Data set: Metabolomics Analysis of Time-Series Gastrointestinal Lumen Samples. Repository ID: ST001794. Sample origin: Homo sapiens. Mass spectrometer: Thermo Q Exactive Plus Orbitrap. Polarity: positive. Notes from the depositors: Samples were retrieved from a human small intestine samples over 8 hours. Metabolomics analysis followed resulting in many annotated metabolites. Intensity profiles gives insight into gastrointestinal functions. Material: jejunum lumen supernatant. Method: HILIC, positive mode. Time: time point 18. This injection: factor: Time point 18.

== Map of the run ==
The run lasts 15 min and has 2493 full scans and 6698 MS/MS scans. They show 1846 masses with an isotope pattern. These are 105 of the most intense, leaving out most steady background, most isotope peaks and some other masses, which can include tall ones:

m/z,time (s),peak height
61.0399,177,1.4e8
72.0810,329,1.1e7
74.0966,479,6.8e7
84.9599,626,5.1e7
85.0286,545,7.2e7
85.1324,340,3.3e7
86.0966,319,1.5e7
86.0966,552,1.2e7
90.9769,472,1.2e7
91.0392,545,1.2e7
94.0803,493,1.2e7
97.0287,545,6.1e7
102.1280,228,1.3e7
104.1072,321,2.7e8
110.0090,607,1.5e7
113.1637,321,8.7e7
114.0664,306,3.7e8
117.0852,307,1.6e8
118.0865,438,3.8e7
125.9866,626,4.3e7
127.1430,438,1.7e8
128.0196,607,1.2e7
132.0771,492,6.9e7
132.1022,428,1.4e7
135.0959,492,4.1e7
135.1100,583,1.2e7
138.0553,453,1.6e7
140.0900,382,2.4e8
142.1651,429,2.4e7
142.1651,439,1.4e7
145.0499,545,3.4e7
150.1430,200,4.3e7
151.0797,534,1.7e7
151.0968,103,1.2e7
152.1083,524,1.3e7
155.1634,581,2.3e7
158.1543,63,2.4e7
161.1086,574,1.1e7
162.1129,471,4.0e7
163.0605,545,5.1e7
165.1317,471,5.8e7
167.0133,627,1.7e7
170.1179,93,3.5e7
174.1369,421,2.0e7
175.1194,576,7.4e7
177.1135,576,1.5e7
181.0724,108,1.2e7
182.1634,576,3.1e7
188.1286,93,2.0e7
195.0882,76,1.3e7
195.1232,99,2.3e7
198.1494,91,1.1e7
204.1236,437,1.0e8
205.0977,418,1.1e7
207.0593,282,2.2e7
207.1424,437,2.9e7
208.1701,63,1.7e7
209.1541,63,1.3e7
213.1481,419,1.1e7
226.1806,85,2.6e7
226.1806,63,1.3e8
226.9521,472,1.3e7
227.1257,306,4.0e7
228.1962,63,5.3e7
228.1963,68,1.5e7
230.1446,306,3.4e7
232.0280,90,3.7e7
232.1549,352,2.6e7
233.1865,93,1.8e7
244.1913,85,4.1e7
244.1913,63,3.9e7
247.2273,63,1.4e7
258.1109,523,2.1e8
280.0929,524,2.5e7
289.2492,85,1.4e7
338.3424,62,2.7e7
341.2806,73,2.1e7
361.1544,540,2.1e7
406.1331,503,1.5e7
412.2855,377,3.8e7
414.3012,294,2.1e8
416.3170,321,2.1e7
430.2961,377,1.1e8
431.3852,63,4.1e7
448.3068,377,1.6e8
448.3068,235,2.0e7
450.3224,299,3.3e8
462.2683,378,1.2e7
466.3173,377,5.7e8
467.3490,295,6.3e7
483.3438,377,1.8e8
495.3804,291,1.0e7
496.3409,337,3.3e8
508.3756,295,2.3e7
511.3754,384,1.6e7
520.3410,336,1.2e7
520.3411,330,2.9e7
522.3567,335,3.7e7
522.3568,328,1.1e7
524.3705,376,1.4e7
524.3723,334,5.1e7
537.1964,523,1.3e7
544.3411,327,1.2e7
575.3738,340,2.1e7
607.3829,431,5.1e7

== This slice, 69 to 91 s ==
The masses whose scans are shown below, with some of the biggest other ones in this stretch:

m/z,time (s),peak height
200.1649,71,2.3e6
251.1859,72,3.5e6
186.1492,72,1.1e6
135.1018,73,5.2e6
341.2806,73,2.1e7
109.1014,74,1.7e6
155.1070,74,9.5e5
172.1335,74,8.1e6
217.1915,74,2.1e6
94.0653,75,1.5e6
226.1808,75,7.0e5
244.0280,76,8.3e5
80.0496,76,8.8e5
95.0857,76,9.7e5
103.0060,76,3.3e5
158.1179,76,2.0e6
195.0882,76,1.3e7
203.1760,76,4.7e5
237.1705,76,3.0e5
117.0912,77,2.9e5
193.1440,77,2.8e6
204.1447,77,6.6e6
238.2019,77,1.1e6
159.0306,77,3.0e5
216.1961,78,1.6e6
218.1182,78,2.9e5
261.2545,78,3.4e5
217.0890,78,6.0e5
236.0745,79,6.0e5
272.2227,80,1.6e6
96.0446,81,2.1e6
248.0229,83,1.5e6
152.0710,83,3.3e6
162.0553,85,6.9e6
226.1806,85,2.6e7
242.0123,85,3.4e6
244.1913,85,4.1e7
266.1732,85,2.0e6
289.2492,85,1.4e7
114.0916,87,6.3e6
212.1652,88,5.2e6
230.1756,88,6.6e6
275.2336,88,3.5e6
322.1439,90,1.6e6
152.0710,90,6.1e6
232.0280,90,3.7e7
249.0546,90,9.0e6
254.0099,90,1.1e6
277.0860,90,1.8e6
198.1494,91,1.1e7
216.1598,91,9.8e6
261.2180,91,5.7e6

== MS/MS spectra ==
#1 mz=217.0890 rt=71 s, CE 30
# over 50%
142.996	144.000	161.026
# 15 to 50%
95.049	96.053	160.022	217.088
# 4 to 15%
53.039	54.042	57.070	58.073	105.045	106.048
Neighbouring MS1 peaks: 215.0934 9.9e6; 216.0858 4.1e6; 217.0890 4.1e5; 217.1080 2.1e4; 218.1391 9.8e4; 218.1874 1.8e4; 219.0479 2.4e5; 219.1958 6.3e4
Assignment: Likely magnesium adduct ion: MgC4H16N3O4Na+.

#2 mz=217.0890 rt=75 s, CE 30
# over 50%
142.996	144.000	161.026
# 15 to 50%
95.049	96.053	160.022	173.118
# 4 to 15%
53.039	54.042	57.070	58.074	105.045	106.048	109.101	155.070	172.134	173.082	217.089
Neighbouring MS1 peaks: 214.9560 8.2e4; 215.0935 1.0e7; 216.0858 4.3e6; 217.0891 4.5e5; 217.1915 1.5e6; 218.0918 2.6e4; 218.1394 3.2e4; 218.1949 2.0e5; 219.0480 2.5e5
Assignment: Likely magnesium adduct ion: MgC4H16N3O4Na+. The spectrum may be mixed.

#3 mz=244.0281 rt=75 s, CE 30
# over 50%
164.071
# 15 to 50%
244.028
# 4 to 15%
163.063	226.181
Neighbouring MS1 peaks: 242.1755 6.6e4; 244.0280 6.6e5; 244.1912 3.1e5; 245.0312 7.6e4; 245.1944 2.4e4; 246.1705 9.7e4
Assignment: Formula only (level 4): C9H9NO5S, [M+H]+.
Fragment ions: 164.071 C9H10NO2+ (SO3 lost); 244.028 C9H10NO5S+ (precursor)

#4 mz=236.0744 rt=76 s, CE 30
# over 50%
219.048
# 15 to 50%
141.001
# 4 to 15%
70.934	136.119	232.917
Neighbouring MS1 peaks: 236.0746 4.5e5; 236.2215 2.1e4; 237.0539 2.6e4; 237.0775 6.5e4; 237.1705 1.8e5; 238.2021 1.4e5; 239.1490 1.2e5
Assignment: Best ion formula, uncertain: C12H14NO2S+.
Fragment ions: 141.001 C6H5O2S+ (C6H9N lost); 219.048 C12H11O2S+ (NH3 lost)

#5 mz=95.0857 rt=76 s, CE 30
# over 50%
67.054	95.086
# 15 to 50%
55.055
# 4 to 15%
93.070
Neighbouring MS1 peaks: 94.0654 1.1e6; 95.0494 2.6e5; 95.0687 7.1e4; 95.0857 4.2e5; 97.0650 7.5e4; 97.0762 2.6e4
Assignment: Composition C7H11+; not identified further.
Fragment ions: 55.055 C4H7+ (C3H4 lost); 67.054 C5H7+ (C2H4 lost); 95.086 C7H11+ (precursor)

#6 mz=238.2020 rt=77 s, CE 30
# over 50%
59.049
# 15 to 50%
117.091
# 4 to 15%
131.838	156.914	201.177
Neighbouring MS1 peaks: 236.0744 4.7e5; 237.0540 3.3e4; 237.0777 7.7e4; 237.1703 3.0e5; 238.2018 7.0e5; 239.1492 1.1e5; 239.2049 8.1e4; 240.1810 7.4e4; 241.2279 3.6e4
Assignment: Best ion formula, uncertain: C11H28NO4+.
Fragment ions: 59.049 C3H7O+; 117.091 C6H13O2+

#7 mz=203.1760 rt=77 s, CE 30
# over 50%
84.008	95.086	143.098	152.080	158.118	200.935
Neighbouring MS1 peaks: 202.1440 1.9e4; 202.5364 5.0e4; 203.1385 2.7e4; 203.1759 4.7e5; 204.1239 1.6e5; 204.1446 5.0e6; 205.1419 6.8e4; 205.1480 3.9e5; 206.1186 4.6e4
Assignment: Composition C10H23N2O2+; not identified further. This ion alone may not settle the call.

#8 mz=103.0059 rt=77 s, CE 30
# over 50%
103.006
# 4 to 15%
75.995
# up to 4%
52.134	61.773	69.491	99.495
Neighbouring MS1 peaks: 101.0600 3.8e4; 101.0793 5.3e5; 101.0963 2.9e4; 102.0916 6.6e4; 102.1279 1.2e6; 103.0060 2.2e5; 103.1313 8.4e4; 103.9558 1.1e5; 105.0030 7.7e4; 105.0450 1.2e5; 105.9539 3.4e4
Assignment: C3H4ClN2+; most likely C3H3ClN2 as [M+H]+. No structure assigned. A better scan would help confirm this.
Candidates for C3H3ClN2 [M+H]+, with the chance of each: 4-chloro-1H-pyrazole, Clc1cn[nH]c1 (0.19); 5-chloro-1H-imidazole, Clc1cnc[nH]1 (0.03); 2-chloro-1H-imidazole, Clc1ncc[nH]1 (0.03); not listed (0.75)
Fragment ions: 75.995 C2H3ClN+ (HCN lost); 103.006 C3H4ClN2+ (precursor)

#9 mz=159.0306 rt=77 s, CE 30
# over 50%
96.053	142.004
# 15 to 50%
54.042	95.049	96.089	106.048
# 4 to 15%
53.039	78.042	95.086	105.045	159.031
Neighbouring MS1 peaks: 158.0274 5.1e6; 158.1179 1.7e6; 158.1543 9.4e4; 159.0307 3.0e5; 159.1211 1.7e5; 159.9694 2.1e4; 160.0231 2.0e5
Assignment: Neutral losses: NH3 to 142.004. Low-mass fragments fit 95.049 C6H7O+, 53.039 C4H5+.

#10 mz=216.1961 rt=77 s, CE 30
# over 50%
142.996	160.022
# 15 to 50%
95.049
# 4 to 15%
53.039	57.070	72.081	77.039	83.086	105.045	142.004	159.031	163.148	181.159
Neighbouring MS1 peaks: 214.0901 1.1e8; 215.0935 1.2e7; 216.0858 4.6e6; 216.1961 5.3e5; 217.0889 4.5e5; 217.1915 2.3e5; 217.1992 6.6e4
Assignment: Best ion formula, uncertain: C12H26NO2+. Much of the strong signal is not assigned to this ion. The spectrum may be mixed.

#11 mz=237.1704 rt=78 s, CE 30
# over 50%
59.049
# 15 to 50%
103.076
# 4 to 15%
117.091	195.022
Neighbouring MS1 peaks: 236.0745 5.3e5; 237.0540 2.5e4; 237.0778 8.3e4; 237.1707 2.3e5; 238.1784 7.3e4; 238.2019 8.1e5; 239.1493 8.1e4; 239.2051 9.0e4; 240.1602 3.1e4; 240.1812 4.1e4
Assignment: C11H25O5+; most likely C11H24O5 as [M+H]+. No structure assigned. Likely class: Organooxygen compounds.
Fragment ions: 59.049 C3H7O+ (C8H18O4 lost); 103.076 C5H11O2+ (C6H14O3 lost); 117.091 C6H13O2+ (C5H12O3 lost)

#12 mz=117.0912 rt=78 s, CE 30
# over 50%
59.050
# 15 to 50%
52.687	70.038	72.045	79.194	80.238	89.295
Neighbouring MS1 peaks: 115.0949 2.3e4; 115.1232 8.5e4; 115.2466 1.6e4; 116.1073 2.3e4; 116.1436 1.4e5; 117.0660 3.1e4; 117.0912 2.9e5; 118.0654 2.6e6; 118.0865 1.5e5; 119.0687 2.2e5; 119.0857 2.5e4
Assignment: Elutes with scan 6, whose fragments include this mass, so it may be a piece formed before the scan. Going by this scan only: Composition C6H13O2+; not identified further. Much of the strong signal is not assigned to this ion.

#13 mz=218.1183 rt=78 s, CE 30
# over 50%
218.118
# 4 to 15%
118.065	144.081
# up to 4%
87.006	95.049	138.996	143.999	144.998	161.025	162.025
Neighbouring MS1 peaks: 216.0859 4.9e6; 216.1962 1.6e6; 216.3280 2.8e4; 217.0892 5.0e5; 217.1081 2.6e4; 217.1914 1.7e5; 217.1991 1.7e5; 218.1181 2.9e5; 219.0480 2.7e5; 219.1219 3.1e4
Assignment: Composition C13H16NO2+; not identified further.
Fragment ions: 95.049 C6H7O+ (C7H9NO lost); 118.065 C8H8N+ (C5H8O2 lost); 144.081 C10H10N+ (C3H6O2 lost); 218.118 C13H16NO2+ (precursor)

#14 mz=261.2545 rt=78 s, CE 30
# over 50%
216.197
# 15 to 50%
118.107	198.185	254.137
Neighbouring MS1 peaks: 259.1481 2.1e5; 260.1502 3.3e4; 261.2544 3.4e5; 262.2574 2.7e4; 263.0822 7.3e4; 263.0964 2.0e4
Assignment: Best ion formula, uncertain: C14H33N2O2+. A better scan would help confirm this.
Fragment ions: 198.185 C12H24NO+; 216.197 C12H26NO2+ (C2H7N lost)

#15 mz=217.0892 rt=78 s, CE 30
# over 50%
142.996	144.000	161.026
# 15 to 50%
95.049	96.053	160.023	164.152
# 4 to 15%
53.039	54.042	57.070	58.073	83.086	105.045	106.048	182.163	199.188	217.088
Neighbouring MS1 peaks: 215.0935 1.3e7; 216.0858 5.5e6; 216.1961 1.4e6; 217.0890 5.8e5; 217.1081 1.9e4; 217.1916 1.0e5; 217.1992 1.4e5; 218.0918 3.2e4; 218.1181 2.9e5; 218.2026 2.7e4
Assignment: Likely magnesium adduct ion: MgC4H16N3O4Na+.

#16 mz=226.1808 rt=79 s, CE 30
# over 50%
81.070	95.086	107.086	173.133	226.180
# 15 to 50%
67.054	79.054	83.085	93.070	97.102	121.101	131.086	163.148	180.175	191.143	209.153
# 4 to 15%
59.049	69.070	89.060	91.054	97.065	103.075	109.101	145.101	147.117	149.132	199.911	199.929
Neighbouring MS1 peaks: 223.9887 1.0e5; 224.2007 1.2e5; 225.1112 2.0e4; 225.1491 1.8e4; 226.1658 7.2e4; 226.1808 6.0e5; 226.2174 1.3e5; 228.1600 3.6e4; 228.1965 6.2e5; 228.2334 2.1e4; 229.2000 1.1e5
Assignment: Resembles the [M+H-H2O]+ spectrum of Brassylic acid (O=C(O)CCCCCCCCCCCC(=O)O, m/z 227.1642); the precursor differs by +HN -O. Ion formula C13H24NO2+. Treat the relationship as a lead only.
Fragment ions: 79.054 C6H7+ (C7H17NO2 lost); 81.070 C6H9+ (C7H15NO2 lost); 83.085 C6H11+ (C7H13NO2 lost); 91.054 C7H7+; 93.070 C7H9+ (C6H15NO2 lost); 95.086 C7H11+ (C6H13NO2 lost); 97.065 C6H9O+ (C7H15NO lost); 97.102 C7H13+ (C6H11NO2 lost); 107.086 C8H11+ (C5H13NO2 lost); 109.101 C8H13+ (C5H11NO2 lost); 121.101 C9H13+ (C4H11NO2 lost); 131.086 C10H11+; 145.101 C11H13+; 147.117 C11H15+; 149.132 C11H17+ (C2H7NO2 lost); 163.148 C12H19+ (CH5NO2 lost); 173.133 C13H17+ (2 H2O + NH3 lost); 180.175 C12H22N+ (CH2O2 lost); 191.143 C13H19O+ (H2O + NH3 lost); 209.153 C13H21O2+ (NH3 lost); 226.180 C13H24NO2+ (precursor)

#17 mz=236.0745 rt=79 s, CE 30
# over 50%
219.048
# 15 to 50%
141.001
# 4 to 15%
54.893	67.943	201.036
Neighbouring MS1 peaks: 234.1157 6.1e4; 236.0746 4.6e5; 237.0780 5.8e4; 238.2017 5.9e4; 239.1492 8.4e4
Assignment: Best ion formula, uncertain: C12H14NO2S+.
Fragment ions: 141.001 C6H5O2S+ (C6H9N lost); 219.048 C12H11O2S+ (NH3 lost)

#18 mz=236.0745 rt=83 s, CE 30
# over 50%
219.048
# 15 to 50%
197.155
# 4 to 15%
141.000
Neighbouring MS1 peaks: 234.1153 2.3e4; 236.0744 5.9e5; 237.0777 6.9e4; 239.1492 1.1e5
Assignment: Best ion formula, uncertain: C12H14NO2S+.
Fragment ions: 141.000 C6H5O2S+ (C6H9N lost); 219.048 C12H11O2S+ (NH3 lost)

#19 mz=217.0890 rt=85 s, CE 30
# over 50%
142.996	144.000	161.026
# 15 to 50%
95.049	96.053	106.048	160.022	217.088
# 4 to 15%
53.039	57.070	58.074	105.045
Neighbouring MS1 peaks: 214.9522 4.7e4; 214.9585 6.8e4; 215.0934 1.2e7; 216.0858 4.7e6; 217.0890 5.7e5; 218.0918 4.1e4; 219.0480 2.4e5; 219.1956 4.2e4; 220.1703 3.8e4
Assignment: Likely magnesium adduct ion: MgC4H16N3O4Na+.

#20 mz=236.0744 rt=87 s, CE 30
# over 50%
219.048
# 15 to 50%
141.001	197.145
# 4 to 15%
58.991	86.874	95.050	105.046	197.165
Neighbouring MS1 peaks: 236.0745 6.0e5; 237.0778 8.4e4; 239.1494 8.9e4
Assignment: Diphenylsulfone, O=S(=O)(c1ccccc1)c1ccccc1; C12H10O2S, [M+NH4]+. No standard was run.
Candidates for C12H10O2S [M+NH4]+, with the chance of each: Diphenylsulfone, O=S(=O)(c1ccccc1)c1ccccc1 (0.92); not listed (0.08)
Fragment ions: 95.050 C6H7O+ (C6H7NOS lost); 141.001 C6H5O2S+ from *S(=O)(=O)c1ccccc1; 219.048 C12H11O2S+ (NH3 lost)

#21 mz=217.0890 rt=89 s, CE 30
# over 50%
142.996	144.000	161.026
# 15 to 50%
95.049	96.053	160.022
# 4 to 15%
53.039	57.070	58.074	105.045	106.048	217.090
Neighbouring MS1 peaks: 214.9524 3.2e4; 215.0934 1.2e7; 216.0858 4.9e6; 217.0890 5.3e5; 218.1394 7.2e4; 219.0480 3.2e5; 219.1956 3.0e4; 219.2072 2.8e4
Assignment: Likely magnesium adduct ion: MgC4H16N3O4Na+.

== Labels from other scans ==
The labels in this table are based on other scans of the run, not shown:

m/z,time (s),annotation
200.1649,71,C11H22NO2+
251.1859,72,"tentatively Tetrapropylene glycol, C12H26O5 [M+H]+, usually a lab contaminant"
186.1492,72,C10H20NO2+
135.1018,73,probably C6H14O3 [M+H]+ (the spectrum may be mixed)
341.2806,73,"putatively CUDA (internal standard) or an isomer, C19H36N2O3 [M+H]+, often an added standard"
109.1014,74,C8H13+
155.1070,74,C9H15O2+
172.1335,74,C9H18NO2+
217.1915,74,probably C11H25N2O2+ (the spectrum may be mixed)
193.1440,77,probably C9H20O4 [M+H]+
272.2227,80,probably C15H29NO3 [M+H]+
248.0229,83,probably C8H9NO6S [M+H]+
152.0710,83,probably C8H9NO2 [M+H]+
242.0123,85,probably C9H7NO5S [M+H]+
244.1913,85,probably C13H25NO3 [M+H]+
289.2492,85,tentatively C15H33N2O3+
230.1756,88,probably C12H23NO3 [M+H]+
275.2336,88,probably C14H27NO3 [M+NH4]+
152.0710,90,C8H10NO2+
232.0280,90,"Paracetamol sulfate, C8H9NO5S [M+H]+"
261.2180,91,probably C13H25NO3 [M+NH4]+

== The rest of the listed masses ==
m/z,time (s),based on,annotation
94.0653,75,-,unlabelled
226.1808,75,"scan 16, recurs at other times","C13H24NO2+ (perhaps background, or a peak's tail)"
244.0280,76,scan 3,probably C9H9NO5S [M+H]+
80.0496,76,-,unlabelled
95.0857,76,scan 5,C7H11+
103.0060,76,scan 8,probably C3H3ClN2 [M+H]+
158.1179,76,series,"probably a PEG-type polymer or detergent, one of a series 44.026 Da apart in neutral mass"
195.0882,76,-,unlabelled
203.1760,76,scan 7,probably C10H23N2O2+
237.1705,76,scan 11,probably C11H24O5 [M+H]+
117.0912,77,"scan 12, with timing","C6H13O2+, probably an in-source fragment of the molecule that gives 238.2019 (tentatively C11H28NO4+)"
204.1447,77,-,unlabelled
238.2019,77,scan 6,tentatively C11H28NO4+
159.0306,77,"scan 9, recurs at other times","unlabelled (perhaps background, or a peak's tail)"
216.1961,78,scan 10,tentatively C12H26NO2+ (the spectrum may be mixed)
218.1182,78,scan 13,C13H16NO2+
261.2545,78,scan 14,tentatively C14H33N2O2+
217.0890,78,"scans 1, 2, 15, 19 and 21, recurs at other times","probably a magnesium adduct ion (perhaps background, or a peak's tail)"
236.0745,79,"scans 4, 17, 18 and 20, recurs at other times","Diphenylsulfone, C12H10O2S [M+NH4]+, usually a lab contaminant (perhaps background, or a peak's tail)"
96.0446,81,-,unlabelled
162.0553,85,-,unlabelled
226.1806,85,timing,probably [M+H-H2O]+ of the molecule that gives 244.1913 (C13H25NO3)
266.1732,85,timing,probably [M+Na]+ of the molecule that gives 244.1913 (C13H25NO3)
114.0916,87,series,"probably a PEG-type polymer or detergent, one of a series 44.026 Da apart in neutral mass"
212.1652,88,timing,probably [M+H-H2O]+ of the molecule that gives 230.1756 (C12H23NO3)
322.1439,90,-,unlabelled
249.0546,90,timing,probably [M+NH4]+ of the molecule that gives 232.0280 (Paracetamol sulfate)
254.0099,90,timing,probably [M+Na]+ of the molecule that gives 232.0280 (Paracetamol sulfate)
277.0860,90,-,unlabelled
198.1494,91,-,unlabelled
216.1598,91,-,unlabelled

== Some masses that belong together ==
- At 85 s, 3 masses probably come from one molecule, C13H25NO3: 244.1913 [M+H]+, 266.1732 [M+Na]+ and 226.1806 [M+H-H2O]+.
- At 88 s, 2 masses probably come from one molecule, C12H23NO3: 230.1756 [M+H]+ and 212.1652 [M+H-H2O]+.
- At 90 s, 3 masses probably come from one molecule, Paracetamol sulfate (C8H9NO5S): 232.0280 [M+H]+, 254.0099 [M+Na]+ and 249.0546 [M+NH4]+.